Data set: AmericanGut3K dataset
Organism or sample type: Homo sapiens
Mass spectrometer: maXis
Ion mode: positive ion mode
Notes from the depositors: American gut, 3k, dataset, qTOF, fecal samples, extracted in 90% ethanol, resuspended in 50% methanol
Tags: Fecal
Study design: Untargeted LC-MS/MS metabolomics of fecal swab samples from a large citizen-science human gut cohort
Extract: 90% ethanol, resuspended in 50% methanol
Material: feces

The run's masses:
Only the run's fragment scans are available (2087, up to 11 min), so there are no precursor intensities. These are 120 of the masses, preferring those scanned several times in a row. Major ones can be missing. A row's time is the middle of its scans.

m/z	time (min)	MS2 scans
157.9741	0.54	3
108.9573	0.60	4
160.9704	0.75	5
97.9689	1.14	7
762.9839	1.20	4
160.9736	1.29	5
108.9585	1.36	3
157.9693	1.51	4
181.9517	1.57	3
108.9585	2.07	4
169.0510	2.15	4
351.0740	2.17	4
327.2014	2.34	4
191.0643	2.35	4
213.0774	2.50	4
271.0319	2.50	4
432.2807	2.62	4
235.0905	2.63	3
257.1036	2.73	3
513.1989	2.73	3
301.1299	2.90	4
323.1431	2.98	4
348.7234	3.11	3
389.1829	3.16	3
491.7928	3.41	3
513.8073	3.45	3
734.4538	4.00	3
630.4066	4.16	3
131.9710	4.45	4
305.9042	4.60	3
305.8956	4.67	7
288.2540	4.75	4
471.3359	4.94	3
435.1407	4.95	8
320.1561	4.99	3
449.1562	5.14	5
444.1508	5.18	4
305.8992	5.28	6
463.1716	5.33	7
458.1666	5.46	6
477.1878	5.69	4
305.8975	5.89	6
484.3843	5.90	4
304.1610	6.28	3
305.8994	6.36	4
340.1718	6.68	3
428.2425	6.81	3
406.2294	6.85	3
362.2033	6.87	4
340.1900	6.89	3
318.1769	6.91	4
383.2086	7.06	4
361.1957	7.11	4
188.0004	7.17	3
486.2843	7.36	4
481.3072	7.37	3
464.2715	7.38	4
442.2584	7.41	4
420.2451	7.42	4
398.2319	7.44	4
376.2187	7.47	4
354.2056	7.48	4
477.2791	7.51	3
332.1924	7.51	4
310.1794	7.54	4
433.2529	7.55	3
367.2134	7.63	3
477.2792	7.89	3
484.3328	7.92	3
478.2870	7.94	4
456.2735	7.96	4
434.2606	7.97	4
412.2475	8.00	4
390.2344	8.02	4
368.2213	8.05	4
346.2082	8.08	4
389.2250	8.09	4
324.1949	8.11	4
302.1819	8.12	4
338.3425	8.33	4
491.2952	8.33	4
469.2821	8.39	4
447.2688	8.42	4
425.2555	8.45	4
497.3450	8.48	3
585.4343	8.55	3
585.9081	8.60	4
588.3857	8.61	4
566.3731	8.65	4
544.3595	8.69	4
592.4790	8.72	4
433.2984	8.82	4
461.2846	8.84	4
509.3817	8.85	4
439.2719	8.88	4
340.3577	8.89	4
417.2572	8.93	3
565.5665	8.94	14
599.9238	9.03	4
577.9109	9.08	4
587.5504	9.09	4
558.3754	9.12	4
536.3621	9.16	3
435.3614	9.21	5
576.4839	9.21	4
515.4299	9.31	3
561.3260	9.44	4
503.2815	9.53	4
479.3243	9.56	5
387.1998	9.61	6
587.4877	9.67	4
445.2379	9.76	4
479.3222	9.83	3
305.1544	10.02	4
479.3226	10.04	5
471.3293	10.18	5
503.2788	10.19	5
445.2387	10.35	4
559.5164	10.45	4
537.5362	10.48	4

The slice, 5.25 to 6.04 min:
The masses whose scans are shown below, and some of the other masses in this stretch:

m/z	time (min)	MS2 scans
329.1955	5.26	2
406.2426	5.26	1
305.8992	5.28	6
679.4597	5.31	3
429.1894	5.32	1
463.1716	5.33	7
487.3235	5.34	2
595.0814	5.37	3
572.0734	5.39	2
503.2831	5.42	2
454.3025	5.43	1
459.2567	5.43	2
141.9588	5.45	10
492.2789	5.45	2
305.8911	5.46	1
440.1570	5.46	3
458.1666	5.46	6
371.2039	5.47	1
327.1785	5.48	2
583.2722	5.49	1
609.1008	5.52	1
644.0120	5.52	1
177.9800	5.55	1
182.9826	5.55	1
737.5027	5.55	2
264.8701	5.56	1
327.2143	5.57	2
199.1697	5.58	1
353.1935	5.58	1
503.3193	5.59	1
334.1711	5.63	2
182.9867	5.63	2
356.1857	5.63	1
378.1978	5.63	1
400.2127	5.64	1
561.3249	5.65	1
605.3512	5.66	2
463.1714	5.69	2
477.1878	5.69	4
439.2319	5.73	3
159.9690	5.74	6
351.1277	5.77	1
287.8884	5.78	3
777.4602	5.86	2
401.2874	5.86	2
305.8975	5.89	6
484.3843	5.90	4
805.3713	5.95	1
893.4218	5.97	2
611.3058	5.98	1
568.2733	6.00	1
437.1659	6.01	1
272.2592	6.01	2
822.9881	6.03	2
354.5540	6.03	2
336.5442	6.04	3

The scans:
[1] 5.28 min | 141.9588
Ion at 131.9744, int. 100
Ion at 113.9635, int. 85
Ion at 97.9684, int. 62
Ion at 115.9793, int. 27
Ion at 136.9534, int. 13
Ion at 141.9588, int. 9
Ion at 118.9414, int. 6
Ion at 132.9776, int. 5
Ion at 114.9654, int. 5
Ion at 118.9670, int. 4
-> Reads as inorganic or metal-containing ion.

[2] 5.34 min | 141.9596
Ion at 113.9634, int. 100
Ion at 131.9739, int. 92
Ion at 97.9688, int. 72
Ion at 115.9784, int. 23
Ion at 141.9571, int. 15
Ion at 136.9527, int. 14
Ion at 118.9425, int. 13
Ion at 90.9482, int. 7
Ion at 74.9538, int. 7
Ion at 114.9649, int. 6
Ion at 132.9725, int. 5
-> Reads as inorganic or metal-containing ion.

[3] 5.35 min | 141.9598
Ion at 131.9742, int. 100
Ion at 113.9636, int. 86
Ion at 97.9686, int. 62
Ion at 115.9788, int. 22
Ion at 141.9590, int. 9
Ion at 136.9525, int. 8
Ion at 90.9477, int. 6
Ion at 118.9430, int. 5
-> Reads as inorganic or metal-containing ion.

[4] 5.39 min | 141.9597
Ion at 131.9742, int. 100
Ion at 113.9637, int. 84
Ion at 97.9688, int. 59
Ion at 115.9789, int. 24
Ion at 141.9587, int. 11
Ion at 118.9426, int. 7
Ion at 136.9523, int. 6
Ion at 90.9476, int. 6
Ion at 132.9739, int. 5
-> Reads as inorganic or metal-containing ion.

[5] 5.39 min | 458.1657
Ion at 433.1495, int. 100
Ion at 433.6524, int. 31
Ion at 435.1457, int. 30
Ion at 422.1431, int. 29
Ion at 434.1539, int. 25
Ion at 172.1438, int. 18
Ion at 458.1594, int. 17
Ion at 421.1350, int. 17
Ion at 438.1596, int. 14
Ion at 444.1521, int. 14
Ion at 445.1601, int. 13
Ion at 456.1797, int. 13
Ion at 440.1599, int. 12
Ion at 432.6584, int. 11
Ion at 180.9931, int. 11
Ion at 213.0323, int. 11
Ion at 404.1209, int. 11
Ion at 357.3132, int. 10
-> Losses from the precursor: HF to 438.1596, 2 H2O to 422.1431.

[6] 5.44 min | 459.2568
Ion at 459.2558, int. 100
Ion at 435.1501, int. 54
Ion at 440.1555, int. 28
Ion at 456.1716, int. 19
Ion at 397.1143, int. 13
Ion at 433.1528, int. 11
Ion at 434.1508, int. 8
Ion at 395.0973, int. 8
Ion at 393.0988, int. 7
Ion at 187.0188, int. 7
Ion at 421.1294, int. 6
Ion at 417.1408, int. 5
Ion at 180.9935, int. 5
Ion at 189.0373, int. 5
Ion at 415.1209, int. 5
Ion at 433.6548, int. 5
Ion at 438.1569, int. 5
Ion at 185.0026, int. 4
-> Ion formula probably C21H40NaO9+. This ion alone may not settle the call.

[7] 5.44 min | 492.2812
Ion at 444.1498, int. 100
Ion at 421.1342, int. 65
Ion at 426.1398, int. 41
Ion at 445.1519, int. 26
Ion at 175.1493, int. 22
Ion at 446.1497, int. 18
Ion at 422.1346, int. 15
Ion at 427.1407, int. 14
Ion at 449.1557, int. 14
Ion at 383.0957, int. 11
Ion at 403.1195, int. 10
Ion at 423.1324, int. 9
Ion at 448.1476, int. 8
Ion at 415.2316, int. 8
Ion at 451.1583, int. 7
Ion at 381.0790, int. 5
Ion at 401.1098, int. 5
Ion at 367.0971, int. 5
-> Ion formula probably C23H42NO10+. A better scan would help confirm this. Much of the strong signal is not assigned to this ion.

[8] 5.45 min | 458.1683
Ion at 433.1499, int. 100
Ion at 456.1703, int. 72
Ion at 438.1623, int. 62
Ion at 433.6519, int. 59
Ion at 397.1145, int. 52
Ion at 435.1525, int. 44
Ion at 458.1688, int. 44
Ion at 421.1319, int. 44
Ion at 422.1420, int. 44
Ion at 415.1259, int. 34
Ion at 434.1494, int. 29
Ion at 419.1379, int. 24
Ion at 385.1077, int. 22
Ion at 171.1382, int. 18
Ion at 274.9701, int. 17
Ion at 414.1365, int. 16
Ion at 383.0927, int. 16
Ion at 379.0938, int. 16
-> Losses from the precursor: HF to 438.1623.

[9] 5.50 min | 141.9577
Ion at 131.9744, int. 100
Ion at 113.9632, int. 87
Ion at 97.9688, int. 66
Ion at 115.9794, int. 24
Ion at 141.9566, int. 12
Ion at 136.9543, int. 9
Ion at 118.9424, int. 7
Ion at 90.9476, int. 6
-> Reads as inorganic or metal-containing ion.

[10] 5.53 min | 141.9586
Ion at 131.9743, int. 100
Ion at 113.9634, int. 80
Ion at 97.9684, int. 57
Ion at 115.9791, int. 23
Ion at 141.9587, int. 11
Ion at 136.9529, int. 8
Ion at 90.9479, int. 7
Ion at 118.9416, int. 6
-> Reads as inorganic or metal-containing ion.

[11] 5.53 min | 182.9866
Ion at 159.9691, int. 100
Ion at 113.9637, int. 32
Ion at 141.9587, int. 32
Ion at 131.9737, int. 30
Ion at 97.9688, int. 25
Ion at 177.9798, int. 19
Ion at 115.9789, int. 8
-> Reads as inorganic or metal-containing ion.

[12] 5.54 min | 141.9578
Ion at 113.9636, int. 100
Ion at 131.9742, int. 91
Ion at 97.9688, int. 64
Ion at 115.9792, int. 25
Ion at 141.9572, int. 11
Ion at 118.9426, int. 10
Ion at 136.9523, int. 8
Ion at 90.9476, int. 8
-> Reads as inorganic or metal-containing ion.

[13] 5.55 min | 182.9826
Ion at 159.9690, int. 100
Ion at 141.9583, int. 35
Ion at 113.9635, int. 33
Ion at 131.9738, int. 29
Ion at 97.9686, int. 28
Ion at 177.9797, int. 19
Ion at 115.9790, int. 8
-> Reads as inorganic or metal-containing ion.

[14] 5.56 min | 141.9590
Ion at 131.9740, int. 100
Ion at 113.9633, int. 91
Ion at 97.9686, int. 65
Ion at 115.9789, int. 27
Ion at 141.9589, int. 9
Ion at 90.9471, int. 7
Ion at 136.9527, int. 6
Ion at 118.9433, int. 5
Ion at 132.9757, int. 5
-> Reads as inorganic or metal-containing ion.

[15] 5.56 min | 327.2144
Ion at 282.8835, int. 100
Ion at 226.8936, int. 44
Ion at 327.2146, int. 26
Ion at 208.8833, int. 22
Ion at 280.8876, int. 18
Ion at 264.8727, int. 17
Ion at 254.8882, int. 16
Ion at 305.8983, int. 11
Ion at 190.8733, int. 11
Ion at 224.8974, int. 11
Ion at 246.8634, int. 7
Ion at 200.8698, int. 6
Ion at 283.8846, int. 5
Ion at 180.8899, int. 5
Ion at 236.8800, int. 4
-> The ion is C16H32NaO5+. This ion alone may not settle the call. Much of the strong signal is not assigned to this ion.

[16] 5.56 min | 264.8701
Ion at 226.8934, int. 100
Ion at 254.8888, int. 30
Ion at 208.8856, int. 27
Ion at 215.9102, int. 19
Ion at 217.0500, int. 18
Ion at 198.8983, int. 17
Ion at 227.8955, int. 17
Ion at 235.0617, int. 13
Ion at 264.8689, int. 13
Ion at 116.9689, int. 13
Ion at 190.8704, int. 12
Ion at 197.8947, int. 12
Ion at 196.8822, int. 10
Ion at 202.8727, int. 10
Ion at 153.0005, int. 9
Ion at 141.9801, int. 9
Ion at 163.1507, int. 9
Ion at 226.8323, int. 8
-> Ion formula probably C5Cl2KO6+. Much of the strong signal is not assigned to this ion.

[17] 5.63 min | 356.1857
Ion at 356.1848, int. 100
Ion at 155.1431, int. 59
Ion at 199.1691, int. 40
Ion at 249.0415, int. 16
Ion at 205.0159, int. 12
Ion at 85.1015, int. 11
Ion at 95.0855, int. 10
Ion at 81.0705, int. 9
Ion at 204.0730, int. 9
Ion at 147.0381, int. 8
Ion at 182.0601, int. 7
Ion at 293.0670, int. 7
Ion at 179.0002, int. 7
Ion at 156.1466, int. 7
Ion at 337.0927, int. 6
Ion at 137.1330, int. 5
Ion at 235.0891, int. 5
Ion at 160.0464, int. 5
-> The ion is C21H26NO4+.

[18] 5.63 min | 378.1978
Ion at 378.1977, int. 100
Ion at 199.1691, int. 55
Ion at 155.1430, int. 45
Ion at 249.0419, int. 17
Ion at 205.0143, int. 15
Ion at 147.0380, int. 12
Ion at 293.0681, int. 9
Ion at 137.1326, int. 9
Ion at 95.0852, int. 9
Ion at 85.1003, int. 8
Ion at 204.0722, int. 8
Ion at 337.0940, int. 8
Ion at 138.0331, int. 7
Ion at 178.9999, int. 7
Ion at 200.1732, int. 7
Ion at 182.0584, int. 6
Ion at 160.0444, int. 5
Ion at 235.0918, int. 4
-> Not annotated.

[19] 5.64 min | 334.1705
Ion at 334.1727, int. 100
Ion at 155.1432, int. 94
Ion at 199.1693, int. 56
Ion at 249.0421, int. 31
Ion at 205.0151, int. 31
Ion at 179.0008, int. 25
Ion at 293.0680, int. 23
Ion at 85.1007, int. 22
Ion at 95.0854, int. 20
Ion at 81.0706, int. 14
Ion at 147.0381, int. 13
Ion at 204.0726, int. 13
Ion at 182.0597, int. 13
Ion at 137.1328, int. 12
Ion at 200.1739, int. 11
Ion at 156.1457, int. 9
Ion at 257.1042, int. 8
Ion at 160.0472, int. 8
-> No annotation.

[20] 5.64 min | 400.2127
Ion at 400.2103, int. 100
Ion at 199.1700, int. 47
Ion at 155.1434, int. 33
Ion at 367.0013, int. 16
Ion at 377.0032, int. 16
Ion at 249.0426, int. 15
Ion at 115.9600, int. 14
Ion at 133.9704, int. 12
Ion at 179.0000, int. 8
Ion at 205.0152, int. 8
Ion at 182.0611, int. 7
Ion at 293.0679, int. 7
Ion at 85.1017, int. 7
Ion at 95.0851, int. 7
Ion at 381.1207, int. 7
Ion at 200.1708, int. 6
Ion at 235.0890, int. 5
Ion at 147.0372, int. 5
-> No confident match or formula.

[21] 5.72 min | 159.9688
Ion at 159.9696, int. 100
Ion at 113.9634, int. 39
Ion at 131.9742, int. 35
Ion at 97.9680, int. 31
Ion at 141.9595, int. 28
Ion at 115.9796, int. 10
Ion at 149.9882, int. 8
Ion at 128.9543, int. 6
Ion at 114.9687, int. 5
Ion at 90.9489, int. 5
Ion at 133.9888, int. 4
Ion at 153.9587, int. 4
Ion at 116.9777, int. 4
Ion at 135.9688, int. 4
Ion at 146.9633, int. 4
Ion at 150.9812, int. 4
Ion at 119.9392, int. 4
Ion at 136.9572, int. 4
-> Reads as inorganic or metal-containing ion.

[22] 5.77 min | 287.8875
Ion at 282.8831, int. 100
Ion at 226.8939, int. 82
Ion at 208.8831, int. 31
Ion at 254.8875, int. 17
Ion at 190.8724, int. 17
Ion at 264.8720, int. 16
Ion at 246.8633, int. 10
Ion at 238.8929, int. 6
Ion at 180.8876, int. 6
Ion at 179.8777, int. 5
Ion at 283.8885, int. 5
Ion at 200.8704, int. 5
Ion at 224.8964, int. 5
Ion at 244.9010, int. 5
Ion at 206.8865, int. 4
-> Reads as inorganic or metal-containing ion.

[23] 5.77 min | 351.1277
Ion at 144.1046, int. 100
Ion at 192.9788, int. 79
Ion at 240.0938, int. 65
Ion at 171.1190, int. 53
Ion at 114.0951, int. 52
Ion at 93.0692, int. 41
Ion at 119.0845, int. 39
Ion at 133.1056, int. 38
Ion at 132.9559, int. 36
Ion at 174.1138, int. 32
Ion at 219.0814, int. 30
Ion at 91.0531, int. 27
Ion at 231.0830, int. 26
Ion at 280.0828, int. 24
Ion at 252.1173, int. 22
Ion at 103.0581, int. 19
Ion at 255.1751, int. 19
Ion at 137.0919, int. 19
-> Not annotated.

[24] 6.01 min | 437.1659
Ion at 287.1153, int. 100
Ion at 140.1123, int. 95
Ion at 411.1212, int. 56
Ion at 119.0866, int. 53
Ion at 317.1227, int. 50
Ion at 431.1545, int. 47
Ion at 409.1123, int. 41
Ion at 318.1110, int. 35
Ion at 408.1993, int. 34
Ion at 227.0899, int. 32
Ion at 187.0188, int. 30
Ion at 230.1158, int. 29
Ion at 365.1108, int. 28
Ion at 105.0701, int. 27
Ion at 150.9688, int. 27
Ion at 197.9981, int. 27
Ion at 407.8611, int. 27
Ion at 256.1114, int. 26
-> No annotation.

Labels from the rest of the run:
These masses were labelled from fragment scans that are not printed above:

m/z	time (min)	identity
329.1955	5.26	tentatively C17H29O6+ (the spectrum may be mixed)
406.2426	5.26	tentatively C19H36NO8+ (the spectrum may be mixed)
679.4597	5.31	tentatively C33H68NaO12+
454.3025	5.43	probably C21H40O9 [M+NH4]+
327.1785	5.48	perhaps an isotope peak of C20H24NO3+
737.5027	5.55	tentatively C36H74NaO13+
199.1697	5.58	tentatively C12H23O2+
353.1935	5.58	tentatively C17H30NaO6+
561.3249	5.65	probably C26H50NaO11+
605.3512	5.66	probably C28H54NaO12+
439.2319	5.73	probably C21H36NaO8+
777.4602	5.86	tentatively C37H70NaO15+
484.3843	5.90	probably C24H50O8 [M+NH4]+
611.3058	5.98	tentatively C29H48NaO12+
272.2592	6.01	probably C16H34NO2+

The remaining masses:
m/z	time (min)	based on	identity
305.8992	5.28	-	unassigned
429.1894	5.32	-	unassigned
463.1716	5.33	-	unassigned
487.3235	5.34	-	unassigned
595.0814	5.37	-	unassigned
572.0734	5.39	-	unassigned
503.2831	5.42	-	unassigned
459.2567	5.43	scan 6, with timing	probably [M+Na]+ of the molecule that gives 454.3025 (C21H40O9)
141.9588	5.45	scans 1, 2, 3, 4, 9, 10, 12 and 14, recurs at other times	probably an inorganic or metal-containing ion (perhaps background, or a peak's tail)
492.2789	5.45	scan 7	tentatively C23H42NO10+ (the spectrum may be mixed)
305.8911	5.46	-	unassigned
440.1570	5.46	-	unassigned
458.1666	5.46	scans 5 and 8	unassigned
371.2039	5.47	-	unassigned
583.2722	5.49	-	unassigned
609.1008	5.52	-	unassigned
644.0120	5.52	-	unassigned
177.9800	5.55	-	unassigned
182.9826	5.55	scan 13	probably an inorganic or metal-containing ion
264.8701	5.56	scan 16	tentatively C5Cl2KO6+ (the spectrum may be mixed)
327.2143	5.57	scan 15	probably C16H32NaO5+ (the spectrum may be mixed)
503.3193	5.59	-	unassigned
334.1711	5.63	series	probably a PEG-type polymer or detergent, one of a series with steps of C2H4O
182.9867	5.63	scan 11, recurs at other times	probably an inorganic or metal-containing ion (perhaps background, or a peak's tail)
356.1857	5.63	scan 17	probably C21H26NO4+, in a PEG-type series, so probably a contaminant
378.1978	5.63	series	probably a PEG-type polymer or detergent, one of a series with steps of C2H4O
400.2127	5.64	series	probably a PEG-type polymer or detergent, one of a series with steps of C2H4O
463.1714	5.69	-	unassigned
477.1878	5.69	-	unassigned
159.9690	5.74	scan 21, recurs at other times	probably an inorganic or metal-containing ion (perhaps background, or a peak's tail)
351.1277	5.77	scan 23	unassigned
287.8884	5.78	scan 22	probably an inorganic or metal-containing ion
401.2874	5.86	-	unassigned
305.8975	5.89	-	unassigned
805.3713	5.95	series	probably a PEG-type polymer or detergent, one of a series with steps of C2H4O
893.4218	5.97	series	probably a PEG-type polymer or detergent, one of a series with steps of C2H4O
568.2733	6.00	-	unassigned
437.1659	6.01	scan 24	unassigned
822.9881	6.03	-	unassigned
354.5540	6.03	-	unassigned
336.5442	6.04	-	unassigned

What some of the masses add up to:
- At 5.43 min, 2 masses probably come from one molecule, C21H40O9: 454.3025 [M+NH4]+ and 459.2567 [M+Na]+.